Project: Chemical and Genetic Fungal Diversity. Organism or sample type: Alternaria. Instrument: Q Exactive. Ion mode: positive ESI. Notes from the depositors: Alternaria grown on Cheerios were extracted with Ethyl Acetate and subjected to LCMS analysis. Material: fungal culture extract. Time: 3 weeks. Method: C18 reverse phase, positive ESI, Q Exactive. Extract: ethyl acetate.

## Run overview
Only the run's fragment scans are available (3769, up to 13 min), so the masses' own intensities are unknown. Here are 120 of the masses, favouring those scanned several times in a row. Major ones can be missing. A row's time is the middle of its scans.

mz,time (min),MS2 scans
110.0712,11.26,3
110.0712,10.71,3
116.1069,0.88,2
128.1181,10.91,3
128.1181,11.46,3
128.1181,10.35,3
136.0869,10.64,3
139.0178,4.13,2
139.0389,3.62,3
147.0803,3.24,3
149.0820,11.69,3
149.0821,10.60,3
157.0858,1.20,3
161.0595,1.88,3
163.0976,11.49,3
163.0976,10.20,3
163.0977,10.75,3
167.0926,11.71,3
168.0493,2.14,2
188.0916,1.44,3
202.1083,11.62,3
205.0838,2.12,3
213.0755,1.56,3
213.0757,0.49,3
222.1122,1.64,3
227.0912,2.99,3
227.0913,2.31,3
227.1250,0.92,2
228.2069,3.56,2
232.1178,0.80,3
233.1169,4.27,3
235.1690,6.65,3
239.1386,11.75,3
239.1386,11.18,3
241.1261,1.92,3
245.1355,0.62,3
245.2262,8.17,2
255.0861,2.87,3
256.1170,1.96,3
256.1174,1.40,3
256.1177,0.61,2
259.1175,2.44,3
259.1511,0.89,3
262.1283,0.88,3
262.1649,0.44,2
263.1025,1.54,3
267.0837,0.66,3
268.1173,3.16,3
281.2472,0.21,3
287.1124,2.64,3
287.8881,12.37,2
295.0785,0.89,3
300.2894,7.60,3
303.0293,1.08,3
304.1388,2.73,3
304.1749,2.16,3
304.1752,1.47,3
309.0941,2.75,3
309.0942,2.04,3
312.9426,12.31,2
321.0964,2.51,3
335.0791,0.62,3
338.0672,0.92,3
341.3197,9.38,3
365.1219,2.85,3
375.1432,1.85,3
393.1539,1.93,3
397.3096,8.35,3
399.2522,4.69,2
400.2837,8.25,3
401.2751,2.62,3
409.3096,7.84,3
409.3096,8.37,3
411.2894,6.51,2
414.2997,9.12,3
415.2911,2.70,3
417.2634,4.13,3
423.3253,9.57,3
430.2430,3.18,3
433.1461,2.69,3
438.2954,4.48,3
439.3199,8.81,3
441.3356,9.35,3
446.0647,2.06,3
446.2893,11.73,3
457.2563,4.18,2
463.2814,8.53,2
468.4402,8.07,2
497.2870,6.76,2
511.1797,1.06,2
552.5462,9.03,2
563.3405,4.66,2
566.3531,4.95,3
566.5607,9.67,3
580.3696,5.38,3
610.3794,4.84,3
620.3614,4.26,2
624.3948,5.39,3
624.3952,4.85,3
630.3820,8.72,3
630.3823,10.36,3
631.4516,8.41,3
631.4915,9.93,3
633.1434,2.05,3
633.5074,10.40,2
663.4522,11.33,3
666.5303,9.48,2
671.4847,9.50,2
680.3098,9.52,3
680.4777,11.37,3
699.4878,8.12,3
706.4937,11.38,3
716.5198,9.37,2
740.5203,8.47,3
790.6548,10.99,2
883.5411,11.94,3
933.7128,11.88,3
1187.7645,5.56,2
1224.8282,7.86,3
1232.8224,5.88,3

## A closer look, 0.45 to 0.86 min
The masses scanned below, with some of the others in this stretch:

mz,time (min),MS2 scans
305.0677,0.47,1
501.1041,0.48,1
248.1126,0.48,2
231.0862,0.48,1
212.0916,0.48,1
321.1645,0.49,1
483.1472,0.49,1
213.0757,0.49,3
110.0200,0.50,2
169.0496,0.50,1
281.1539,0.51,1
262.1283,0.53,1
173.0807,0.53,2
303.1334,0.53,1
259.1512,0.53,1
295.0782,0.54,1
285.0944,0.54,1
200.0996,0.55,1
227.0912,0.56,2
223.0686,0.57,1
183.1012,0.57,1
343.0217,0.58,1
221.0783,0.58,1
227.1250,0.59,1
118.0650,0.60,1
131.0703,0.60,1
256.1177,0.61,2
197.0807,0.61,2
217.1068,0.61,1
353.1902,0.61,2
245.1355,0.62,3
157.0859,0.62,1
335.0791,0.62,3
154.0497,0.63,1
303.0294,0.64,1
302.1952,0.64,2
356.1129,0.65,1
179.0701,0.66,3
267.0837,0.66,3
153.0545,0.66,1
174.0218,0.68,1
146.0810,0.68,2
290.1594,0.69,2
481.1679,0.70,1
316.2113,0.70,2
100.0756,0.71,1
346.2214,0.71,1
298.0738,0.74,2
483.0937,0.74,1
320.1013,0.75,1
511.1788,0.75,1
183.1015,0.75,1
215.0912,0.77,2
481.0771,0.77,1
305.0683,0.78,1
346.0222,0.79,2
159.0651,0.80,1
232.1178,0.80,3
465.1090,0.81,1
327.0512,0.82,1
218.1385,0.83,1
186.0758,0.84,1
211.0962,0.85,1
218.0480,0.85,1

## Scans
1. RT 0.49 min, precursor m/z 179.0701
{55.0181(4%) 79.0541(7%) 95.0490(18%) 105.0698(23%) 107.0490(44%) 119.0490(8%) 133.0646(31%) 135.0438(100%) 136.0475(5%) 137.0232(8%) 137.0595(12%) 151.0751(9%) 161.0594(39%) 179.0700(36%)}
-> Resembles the [M+H-H2O]+ spectrum of Caffeic acid (O=C(O)C=Cc1ccc(O)c(O)c1, m/z 163.0390); the precursor differs by +CH4. That gives C10H11O3+. The formula is firmer than the structure.
Annotated peaks: 179.0700 C10H11O3+ precursor; 161.0594 C10H9O2+ (loss of H2O); 151.0751 C9H11O2+ (loss of CO); 135.0438 C8H7O2+ (loss of C2H4O); 133.0646 C9H9O+ (loss of CH2O2); 107.0490 C7H7O+ (loss of C3H4O2); 105.0698 C8H9+ (loss of C2H2O3); 95.0490 C6H7O+ (loss of C4H4O2); 79.0541 C6H7+ (loss of C4H4O3)

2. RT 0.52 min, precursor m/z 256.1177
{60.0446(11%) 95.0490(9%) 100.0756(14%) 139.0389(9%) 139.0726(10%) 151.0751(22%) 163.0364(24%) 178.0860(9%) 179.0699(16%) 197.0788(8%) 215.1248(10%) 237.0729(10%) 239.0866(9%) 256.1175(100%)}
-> Composition C12H18NO5+; not identified further. Confidence 0.95.
Annotated peaks: 256.1175 C12H18NO5+ precursor; 179.0699 C10H11O3+ (loss of C2H7NO2); 178.0860 C10H12NO2+ (loss of C2H6O3); 151.0751 C9H11O2+ (loss of C3H7NO3); 139.0389 C7H7O3+ (loss of C5H11NO2); 100.0756 C5H10NO+ (loss of C7H8O4); 95.0490 C6H7O+ (loss of C6H11NO4); 60.0446 C2H6NO+ (loss of C10H12O4)

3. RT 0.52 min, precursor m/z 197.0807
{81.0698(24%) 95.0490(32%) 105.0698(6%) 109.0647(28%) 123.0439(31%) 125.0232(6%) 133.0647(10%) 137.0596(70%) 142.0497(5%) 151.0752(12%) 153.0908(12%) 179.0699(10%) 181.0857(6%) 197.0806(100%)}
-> Composition C10H13O4+; not identified further. Confidence 1.00.
Annotated peaks: 197.0806 C10H13O4+ precursor; 179.0699 C10H11O3+ (loss of H2O); 153.0908 C9H13O2+ (loss of CO2); 151.0752 C9H11O2+ (loss of CH2O2); 137.0596 C8H9O2+ (loss of C2H4O2); 133.0647 C9H9O+ (loss of CH2O2 + H2O); 125.0232 C6H5O3+ (loss of C4H8O); 123.0439 C7H7O2+ (loss of C3H6O2); 109.0647 C7H9O+ (loss of C3H4O3); 105.0698 C8H9+ (loss of C2H4O4); 95.0490 C6H7O+ (loss of C4H6O3); 81.0698 C6H9+ (loss of C4H4O4)

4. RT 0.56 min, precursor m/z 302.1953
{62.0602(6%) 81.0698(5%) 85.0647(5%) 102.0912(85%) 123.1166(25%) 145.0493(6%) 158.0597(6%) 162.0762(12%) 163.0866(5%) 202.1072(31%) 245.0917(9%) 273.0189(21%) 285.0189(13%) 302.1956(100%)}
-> Ion C15H28NO5+, likely [M+H]+ of C15H27NO5; structure open. Confidence 0.93.
Annotated peaks: 302.1956 C15H28NO5+ precursor; 202.1072 C9H16NO4+ (loss of C6H12O); 162.0762 C6H12NO4+ (loss of C9H16O); 158.0597 C10H8NO+; 145.0493 C6H9O4+ (loss of C9H19NO); 123.1166 C9H15+ (loss of C6H13NO5); 102.0912 C5H12NO+; 85.0647 C5H9O+; 81.0698 C6H9+; 62.0602 C2H8NO+

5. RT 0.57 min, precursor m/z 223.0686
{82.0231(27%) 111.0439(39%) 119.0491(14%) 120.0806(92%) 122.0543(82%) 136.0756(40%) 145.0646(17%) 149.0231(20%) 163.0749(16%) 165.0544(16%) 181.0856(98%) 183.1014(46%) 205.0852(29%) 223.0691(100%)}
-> Composition C8H12N2NaO4+; not identified further. Another ion of the same compound would help confirm this.

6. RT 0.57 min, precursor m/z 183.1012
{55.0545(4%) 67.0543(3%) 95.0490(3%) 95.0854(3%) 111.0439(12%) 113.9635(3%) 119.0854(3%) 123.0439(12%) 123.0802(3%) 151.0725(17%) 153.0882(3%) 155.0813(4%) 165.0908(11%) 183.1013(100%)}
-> Ion C10H15O3+, likely [M+H]+ of C10H14O3; structure open. Confidence 0.91.
Annotated peaks: 183.1013 C10H15O3+ precursor; 165.0908 C10H13O2+ (loss of H2O); 123.0802 C8H11O+ (loss of C2H4O2); 123.0439 C7H7O2+ (loss of C3H8O); 119.0854 C9H11+ (loss of CH2O2 + H2O); 111.0439 C6H7O2+ (loss of C4H8O); 95.0854 C7H11+ (loss of C3H4O3); 95.0490 C6H7O+ (loss of C4H8O2); 67.0543 C5H7+ (loss of C5H8O3); 55.0545 C4H7+ (loss of C6H8O3)

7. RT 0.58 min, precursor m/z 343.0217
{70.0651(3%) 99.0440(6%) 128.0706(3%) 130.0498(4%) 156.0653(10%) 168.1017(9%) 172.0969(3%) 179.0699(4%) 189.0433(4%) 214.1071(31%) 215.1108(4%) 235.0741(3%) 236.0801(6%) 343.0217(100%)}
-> Tentative composition C12H14Cl2N2NaO4+. Another ion of the same compound would help confirm this.

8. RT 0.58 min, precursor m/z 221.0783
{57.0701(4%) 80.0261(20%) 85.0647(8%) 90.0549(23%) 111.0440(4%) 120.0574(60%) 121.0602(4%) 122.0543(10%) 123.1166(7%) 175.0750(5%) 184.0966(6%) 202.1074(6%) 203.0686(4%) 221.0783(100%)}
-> Ion C10H14NaO4+, likely [M+Na]+ of C10H14O4; structure open. Another ion of the same compound would help confirm this. Confidence 0.85.
Annotated peaks: 221.0783 C10H14NaO4+ precursor; 203.0686 C10H12NaO3+ (loss of H2O); 120.0574 C8H8O+•; 111.0440 C6H7O2+ (loss of C4H7NaO2); 85.0647 C5H9O+ (loss of C5H5NaO3); 80.0261 C5H4O+•; 57.0701 C4H9+ (loss of C6H5NaO4)

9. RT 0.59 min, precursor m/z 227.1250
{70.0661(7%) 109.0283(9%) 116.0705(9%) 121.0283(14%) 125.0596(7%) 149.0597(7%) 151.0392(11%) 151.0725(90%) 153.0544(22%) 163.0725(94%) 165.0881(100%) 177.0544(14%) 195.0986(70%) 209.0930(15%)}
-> Composition C10H20NaO4+; not identified further. Another ion of the same compound would help confirm this. Confidence 0.94.
Annotated peaks: 195.0986 C9H16NaO3+ (loss of CH4O); 165.0881 C8H14NaO2+ (loss of C2H6O2); 151.0725 C7H12NaO2+ (loss of C3H8O2); 125.0596 C7H9O2+

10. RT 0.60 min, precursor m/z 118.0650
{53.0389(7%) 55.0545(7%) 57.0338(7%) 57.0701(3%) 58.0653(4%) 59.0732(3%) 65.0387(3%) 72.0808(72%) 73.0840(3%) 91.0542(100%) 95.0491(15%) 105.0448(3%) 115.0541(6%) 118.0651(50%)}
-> Tentative composition C8H8N+. Confidence 0.75. Likely class: Benzene and substituted derivatives.
Annotated peaks: 118.0651 C8H8N+ precursor; 91.0542 C7H7+ (loss of HCN); 53.0389 C4H5+ (loss of C4H3N)

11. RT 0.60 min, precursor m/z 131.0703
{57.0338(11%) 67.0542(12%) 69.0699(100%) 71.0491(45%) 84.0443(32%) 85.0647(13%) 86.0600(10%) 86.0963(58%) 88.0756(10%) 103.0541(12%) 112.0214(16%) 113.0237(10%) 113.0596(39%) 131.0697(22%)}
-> Precursor loses H2O to 113.0596, CH2O2 to 85.0647, C2H4O2 to 71.0491, CH2O2 + H2O to 67.0542. Low-mass fragments fit 113.0596 C6H9O2+, 86.0600 C4H8NO+, 85.0647 C5H9O+, 84.0443 C4H6NO+, 71.0491 C4H7O+, 69.0699 C5H9+, 67.0542 C5H7+, 57.0338 C3H5O+. Possible markers: 84.0443 (glutamate or glutamine fragment).

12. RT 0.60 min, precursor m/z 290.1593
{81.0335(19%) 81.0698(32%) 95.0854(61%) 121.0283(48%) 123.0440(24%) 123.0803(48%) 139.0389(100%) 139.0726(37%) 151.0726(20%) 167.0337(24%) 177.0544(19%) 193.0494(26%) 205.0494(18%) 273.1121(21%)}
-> Low-mass fragments fit 123.0803 C8H11O+, 95.0854 C7H11+, 81.0698 C6H9+, 81.0335 C5H5O+.

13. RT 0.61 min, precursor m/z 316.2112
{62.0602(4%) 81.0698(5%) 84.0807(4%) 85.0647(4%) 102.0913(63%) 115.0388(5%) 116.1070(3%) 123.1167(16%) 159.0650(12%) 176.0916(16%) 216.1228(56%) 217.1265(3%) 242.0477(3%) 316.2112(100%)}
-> [M+H]+ of C16H29NO5; best candidate, uncertain: COC(=O)CCC(=O)OCCN1C(C)(C)CC(O)CC1(C)C. Confidence 0.60.
Annotated peaks: 316.2112 C16H30NO5+ precursor; 216.1228 C10H18NO4+ (loss of C6H12O); 176.0916 C7H14NO4+ (loss of C9H16O); 159.0650 C7H11O4+ (loss of C9H19NO); 123.1167 C9H15+ (loss of C7H15NO5); 116.1070 C6H14NO+; 115.0388 C5H7O3+; 102.0913 C5H12NO+; 85.0647 C5H9O+; 84.0807 C5H10N+; 81.0698 C6H9+; 62.0602 C2H8NO+
Chance of each structure for C16H29NO5 [M+H]+: COC(=O)CCC(=O)OCCN1C(C)(C)CC(O)CC1(C)C (0.60); C=C(CC(=O)OC)OOCCN1C(C)(C)CC(O)CC1(C)C (0.07); COC(=O)CCC(=O)OCCN1C(C)(C)CCC(O)C1(C)C (0.05); none of these (0.28)

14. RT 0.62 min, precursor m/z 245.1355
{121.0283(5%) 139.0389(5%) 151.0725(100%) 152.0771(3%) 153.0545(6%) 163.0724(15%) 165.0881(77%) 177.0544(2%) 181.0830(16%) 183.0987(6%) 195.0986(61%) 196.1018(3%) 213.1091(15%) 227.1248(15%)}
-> Tentative composition C8H17N6O3+. Confidence 0.70.
Annotated peaks: 227.1248 C8H15N6O2+ (loss of H2O); 213.1091 C7H13N6O2+ (loss of CH4O); 195.0986 C7H11N6O+; 183.0987 C6H11N6O+ (loss of C2H6O2); 181.0830 C6H9N6O+; 165.0881 C6H9N6+; 163.0724 C6H7N6+

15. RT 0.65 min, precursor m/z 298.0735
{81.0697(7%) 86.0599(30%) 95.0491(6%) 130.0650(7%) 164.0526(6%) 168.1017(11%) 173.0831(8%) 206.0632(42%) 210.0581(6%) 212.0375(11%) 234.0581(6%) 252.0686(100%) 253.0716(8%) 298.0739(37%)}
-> Ion C13H16NO5S+, likely [M+H]+ of C13H15NO5S; structure open. Confidence 0.88.
Annotated peaks: 298.0739 C13H16NO5S+ precursor; 252.0686 C12H14NO3S+ (loss of CH2O2); 234.0581 C12H12NO2S+ (loss of CH2O2 + H2O); 212.0375 C9H10NO3S+ (loss of C4H6O2); 210.0581 C10H12NO2S+ (loss of C3H4O3); 206.0632 C11H12NOS+ (loss of C2H4O4); 168.1017 C9H14NO2+ (loss of C4H2O3S); 164.0526 C9H10NS+ (loss of C4H6O5); 130.0650 C9H8N+ (loss of C4H8O5S); 95.0491 C6H7O+; 86.0599 C4H8NO+; 81.0697 C6H9+

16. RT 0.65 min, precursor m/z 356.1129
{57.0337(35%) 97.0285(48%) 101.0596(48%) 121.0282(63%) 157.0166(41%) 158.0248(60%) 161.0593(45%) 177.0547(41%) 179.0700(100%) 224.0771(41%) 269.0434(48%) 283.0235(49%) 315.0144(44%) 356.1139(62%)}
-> Low-mass fragments fit 101.0596 C5H9O2+, 97.0285 C5H5O2+, 57.0337 C3H5O+.

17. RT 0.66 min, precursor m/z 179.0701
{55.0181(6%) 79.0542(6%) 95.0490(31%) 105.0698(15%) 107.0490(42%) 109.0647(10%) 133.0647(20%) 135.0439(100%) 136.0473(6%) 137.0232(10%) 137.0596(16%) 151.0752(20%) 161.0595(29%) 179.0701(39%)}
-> Composition C10H11O3+; not identified further. Confidence 1.00.
Annotated peaks: 179.0701 C10H11O3+ precursor; 161.0595 C10H9O2+ (loss of H2O); 151.0752 C9H11O2+ (loss of CO); 137.0596 C8H9O2+ (loss of C2H2O); 137.0232 C7H5O3+ (loss of C3H6); 135.0439 C8H7O2+ (loss of C2H4O); 133.0647 C9H9O+ (loss of CH2O2); 109.0647 C7H9O+ (loss of C3H2O2); 107.0490 C7H7O+ (loss of C3H4O2); 105.0698 C8H9+ (loss of C2H2O3); 95.0490 C6H7O+ (loss of C4H4O2); 79.0542 C6H7+ (loss of C4H4O3); 55.0181 C3H3O+ (loss of C7H8O2)

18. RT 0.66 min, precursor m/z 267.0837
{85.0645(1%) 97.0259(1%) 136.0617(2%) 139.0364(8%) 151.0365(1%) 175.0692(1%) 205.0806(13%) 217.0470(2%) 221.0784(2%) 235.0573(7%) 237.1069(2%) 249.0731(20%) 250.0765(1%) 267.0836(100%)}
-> Ion C11H16NaO6+, likely [M+Na]+ of C11H16O6; structure open. Confidence 0.93.
Annotated peaks: 267.0836 C11H16NaO6+ precursor; 249.0731 C11H14NaO5+ (loss of H2O); 235.0573 C10H12NaO5+ (loss of CH4O); 221.0784 C10H14NaO4+ (loss of CH2O2); 151.0365 C6H8NaO3+ (loss of C5H8O3); 139.0364 C5H8NaO3+ (loss of C6H8O3); 97.0259 C3H6NaO2+ (loss of C8H10O4)

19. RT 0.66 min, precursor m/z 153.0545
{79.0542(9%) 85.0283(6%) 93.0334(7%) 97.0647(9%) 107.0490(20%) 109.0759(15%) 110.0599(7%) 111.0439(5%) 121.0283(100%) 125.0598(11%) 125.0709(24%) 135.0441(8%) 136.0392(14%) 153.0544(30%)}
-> Composition C8H9O3+; not identified further. Confidence 1.00.
Annotated peaks: 153.0544 C8H9O3+ precursor; 135.0441 C8H7O2+ (loss of H2O); 125.0598 C7H9O2+ (loss of CO); 121.0283 C7H5O2+ (loss of CH4O); 111.0439 C6H7O2+ (loss of C2H2O); 107.0490 C7H7O+ (loss of CH2O2); 97.0647 C6H9O+ (loss of C2O2); 93.0334 C6H5O+ (loss of C2H4O2); 85.0283 C4H5O2+ (loss of C4H4O); 79.0542 C6H7+ (loss of C2H2O3)

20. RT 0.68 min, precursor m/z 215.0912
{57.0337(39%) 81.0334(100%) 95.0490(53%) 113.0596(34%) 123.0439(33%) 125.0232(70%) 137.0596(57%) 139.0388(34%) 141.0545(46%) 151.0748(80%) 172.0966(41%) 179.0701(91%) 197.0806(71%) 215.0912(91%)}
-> Ion C10H15O5+, likely [M+H]+ of C10H14O5; structure open. Confidence 0.84.
Annotated peaks: 215.0912 C10H15O5+ precursor; 197.0806 C10H13O4+ (loss of H2O); 179.0701 C10H11O3+ (loss of 2 H2O); 151.0748 C9H11O2+ (loss of CH2O2 + H2O); 141.0545 C7H9O3+ (loss of C3H6O2); 139.0388 C7H7O3+ (loss of C3H8O2); 137.0596 C8H9O2+ (loss of C2H6O3); 125.0232 C6H5O3+ (loss of C4H10O2); 123.0439 C7H7O2+ (loss of C3H8O3); 113.0596 C6H9O2+ (loss of C4H6O3); 95.0490 C6H7O+ (loss of C4H8O4); 81.0334 C5H5O+ (loss of C5H10O4); 57.0337 C3H5O+ (loss of C7H10O4)

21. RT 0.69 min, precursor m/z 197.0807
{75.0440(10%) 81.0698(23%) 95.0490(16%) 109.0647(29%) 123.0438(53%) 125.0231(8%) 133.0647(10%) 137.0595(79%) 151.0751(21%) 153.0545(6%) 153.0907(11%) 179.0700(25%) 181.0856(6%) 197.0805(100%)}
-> Composition C10H13O4+; not identified further. Confidence 1.00.
Annotated peaks: 197.0805 C10H13O4+ precursor; 179.0700 C10H11O3+ (loss of H2O); 153.0907 C9H13O2+ (loss of CO2); 153.0545 C8H9O3+ (loss of C2H4O); 151.0751 C9H11O2+ (loss of CH2O2); 137.0595 C8H9O2+ (loss of C2H4O2); 133.0647 C9H9O+ (loss of CH2O2 + H2O); 125.0231 C6H5O3+ (loss of C4H8O); 123.0438 C7H7O2+ (loss of C3H6O2); 109.0647 C7H9O+ (loss of C3H4O3); 95.0490 C6H7O+ (loss of C4H6O3); 81.0698 C6H9+ (loss of C4H4O4); 75.0440 C3H7O2+ (loss of C7H6O2)

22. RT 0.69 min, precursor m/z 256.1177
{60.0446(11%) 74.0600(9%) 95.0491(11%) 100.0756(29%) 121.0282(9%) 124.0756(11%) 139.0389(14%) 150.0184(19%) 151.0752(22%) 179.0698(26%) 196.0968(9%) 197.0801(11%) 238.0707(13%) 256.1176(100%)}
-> Composition C12H18NO5+; not identified further. Confidence 0.99.
Annotated peaks: 256.1176 C12H18NO5+ precursor; 197.0801 C10H13O4+ (loss of C2H5NO); 196.0968 C10H14NO3+ (loss of C2H4O2); 179.0698 C10H11O3+ (loss of C2H7NO2); 151.0752 C9H11O2+ (loss of C3H7NO3); 139.0389 C7H7O3+ (loss of C5H11NO2); 124.0756 C7H10NO+ (loss of C5H8O4); 121.0282 C7H5O2+ (loss of C5H13NO3); 100.0756 C5H10NO+ (loss of C7H8O4); 95.0491 C6H7O+ (loss of C6H11NO4); 74.0600 C3H8NO+ (loss of C9H10O4); 60.0446 C2H6NO+ (loss of C10H12O4)

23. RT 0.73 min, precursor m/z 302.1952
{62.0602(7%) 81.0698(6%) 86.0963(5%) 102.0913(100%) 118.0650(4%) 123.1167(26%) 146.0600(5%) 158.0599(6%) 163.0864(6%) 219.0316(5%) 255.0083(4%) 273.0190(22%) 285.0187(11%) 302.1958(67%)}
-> [M+H]+ of C15H27NO5; best candidate, uncertain: CC1(C)CC(OC(=O)CCC(=O)O)CC(C)(C)N1CCO. Confidence 0.59.
Annotated peaks: 302.1958 C15H28NO5+ precursor; 158.0599 C10H8NO+; 146.0600 C9H8NO+; 123.1167 C9H15+ (loss of C6H13NO5); 118.0650 C8H8N+; 102.0913 C5H12NO+; 86.0963 C5H12N+; 81.0698 C6H9+; 62.0602 C2H8NO+
Chance of each structure for C15H27NO5 [M+H]+: CC1(C)CC(OC(=O)CCC(=O)O)CC(C)(C)N1CCO (0.59); CC1(C)CC(O)CC(C)(C)N1CCOC(=O)CCC(=O)O (0.05); CCON1C(C)(C)CC(OC(=O)CCC(=O)O)CC1(C)C (0.04); CC(O)N1C(C)(C)CC(OC(=O)CCC(=O)O)CC1(C)C (0.03); none of these (0.29)

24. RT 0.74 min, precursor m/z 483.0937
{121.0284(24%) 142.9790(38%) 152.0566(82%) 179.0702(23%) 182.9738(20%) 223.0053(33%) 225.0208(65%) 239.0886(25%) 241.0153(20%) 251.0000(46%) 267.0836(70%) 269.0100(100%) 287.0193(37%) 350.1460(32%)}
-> No confident match or formula.

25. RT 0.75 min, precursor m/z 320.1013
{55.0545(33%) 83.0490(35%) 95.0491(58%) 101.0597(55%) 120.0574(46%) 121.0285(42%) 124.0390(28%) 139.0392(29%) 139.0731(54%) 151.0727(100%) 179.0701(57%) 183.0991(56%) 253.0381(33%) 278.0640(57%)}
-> Low-mass fragments fit 139.0392 C7H7O3+, 124.0390 C6H6NO2+, 101.0597 C5H9O2+, 95.0491 C6H7O+, 83.0490 C5H7O+, 55.0545 C4H7+.

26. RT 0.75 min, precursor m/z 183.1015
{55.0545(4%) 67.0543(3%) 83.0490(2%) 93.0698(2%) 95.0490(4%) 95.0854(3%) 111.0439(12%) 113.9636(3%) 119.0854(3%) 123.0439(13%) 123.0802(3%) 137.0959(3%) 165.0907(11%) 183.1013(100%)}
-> Composition C10H15O3+; not identified further. Confidence 1.00.
Annotated peaks: 183.1013 C10H15O3+ precursor; 165.0907 C10H13O2+ (loss of H2O); 137.0959 C9H13O+ (loss of CH2O2); 123.0802 C8H11O+ (loss of C2H4O2); 123.0439 C7H7O2+ (loss of C3H8O); 119.0854 C9H11+ (loss of CH2O2 + H2O); 111.0439 C6H7O2+ (loss of C4H8O); 95.0854 C7H11+ (loss of C3H4O3); 95.0490 C6H7O+ (loss of C4H8O2); 93.0698 C7H9+ (loss of C3H6O3); 83.0490 C5H7O+ (loss of C5H8O2); 67.0543 C5H7+ (loss of C5H8O3); 55.0545 C4H7+ (loss of C6H8O3)

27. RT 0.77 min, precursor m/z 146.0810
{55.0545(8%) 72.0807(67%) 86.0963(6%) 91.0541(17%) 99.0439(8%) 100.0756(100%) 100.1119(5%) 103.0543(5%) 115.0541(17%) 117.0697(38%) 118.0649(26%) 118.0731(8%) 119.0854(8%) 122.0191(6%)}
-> Ion C6H12NO3+, likely [M+H]+ of C6H11NO3; structure open. Confidence 0.95.
Annotated peaks: 100.0756 C5H10NO+ (loss of CH2O2); 99.0439 C5H7O2+ (loss of CH5NO); 72.0807 C4H10N+ (loss of C2H2O3); 55.0545 C4H7+ (loss of C2H5NO3)
Chance of each structure for C6H11NO3 [M+H]+: 2-formamido-3-methylbutanoic acid, CC(C)C(NC=O)C(=O)O (0.48); none of these (0.52)

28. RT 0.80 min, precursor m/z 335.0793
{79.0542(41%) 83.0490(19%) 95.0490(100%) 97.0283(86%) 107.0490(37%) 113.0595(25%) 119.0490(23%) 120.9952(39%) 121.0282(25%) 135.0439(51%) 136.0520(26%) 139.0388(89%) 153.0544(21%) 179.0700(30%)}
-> C13H19O8S+ fits the precursor's mass; [M+H]+ of C13H18O8S. Structure not assigned.
Annotated peaks: 179.0700 C10H11O3+ (loss of C3H8O5S); 153.0544 C8H9O3+ (loss of C5H10O5S); 139.0388 C7H7O3+ (loss of C6H12O5S); 136.0520 C8H8O2+•; 135.0439 C8H7O2+; 121.0282 C7H5O2+; 120.9952 C3H5O3S+; 119.0490 C8H7O+; 113.0595 C6H9O2+; 107.0490 C7H7O+; 97.0283 C5H5O2+; 95.0490 C6H7O+; 83.0490 C5H7O+; 79.0542 C6H7+

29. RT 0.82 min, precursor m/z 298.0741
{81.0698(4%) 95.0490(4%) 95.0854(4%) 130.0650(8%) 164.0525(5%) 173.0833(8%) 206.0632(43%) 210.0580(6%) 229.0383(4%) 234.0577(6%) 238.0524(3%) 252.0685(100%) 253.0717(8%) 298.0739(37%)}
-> Ion C13H16NO5S+, likely [M+H]+ of C13H15NO5S; structure open. Confidence 0.90.
Annotated peaks: 298.0739 C13H16NO5S+ precursor; 252.0685 C12H14NO3S+ (loss of CH2O2); 234.0577 C12H12NO2S+ (loss of CH2O2 + H2O); 210.0580 C10H12NO2S+ (loss of C3H4O3); 206.0632 C11H12NOS+ (loss of C2H4O4); 164.0525 C9H10NS+ (loss of C4H6O5); 130.0650 C9H8N+ (loss of C4H8O5S); 95.0854 C7H11+; 81.0698 C6H9+

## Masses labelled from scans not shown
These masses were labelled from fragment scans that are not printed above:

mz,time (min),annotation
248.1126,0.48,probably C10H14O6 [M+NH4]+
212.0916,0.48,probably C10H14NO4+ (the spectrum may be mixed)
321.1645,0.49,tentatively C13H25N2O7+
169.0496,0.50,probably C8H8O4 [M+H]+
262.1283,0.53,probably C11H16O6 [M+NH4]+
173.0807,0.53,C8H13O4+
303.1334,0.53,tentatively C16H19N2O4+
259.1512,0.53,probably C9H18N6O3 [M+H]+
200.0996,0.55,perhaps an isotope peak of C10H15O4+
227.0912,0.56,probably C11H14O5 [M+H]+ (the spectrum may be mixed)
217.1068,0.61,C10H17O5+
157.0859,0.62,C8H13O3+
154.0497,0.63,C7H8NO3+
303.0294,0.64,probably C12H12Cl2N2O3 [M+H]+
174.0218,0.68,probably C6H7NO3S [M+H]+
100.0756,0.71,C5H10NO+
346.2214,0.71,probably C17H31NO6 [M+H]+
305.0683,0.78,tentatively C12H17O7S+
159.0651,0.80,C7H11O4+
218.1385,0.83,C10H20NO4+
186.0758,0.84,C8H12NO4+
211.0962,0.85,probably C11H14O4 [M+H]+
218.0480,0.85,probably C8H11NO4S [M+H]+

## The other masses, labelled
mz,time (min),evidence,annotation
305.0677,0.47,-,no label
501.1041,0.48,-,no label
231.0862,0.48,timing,probably [M+H]+ of the molecule that gives 248.1126 (C10H14O6)
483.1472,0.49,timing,probably [2M+Na]+ of the molecule that gives 248.1126 (C10H14O6)
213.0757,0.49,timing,probably [M+H-H2O]+ of the molecule that gives 248.1126 (C10H14O6)
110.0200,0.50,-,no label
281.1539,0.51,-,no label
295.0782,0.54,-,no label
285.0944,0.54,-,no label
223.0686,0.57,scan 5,probably C8H12N2NaO4+
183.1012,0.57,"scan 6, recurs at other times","probably C10H14O3 [M+H]+ (perhaps background, or a peak's tail)"
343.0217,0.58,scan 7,tentatively C12H14Cl2N2NaO4+
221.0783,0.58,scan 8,probably C10H14O4 [M+Na]+
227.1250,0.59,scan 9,probably C10H20NaO4+
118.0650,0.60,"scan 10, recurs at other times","tentatively C8H8N+ (perhaps background, or a peak's tail)"
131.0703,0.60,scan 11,no label
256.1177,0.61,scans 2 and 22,C12H18NO5+
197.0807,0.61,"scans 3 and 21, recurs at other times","C10H13O4+ (perhaps background, or a peak's tail)"
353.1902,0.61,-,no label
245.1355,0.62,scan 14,tentatively C8H17N6O3+
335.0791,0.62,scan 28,probably C13H18O8S [M+H]+
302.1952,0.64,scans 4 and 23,"tentatively CC1(C)CC(OC(=O)CCC(=O)O)CC(C)(C)N1CCO, C15H27NO5 [M+H]+, usually a lab contaminant"
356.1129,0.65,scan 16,no label
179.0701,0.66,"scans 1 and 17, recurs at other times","C10H11O3+ (perhaps background, or a peak's tail)"
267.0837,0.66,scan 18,probably C11H16O6 [M+Na]+
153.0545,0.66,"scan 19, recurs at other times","C8H9O3+ (perhaps background, or a peak's tail)"
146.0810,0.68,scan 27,probably C6H11NO3 [M+H]+
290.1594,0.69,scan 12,no label
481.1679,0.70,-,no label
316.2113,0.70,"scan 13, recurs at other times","tentatively COC(=O)CCC(=O)OCCN1C(C)(C)CC(O)CC1(C)C, C16H29NO5 [M+H]+, usually a lab contaminant (perhaps background, or a peak's tail)"
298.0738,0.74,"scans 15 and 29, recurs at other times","probably C13H15NO5S [M+H]+ (perhaps background, or a peak's tail)"
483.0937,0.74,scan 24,no label
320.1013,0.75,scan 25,no label
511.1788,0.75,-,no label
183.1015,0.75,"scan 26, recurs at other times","C10H15O3+ (perhaps background, or a peak's tail)"
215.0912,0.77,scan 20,probably C10H14O5 [M+H]+
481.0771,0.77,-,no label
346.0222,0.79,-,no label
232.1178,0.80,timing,probably [M+NH4]+ of the molecule that gives 215.0912 (C10H14O5)
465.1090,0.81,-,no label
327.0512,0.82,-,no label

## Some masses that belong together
- At 0.48 min, 4 masses probably come from one molecule, C10H14O6: 248.1126 [M+NH4]+, 231.0862 [M+H]+, 213.0757 [M+H-H2O]+ and 483.1472 [2M+Na]+.
- At 0.77 min, 2 masses probably come from one molecule, C10H14O5: 215.0912 [M+H]+ and 232.1178 [M+NH4]+.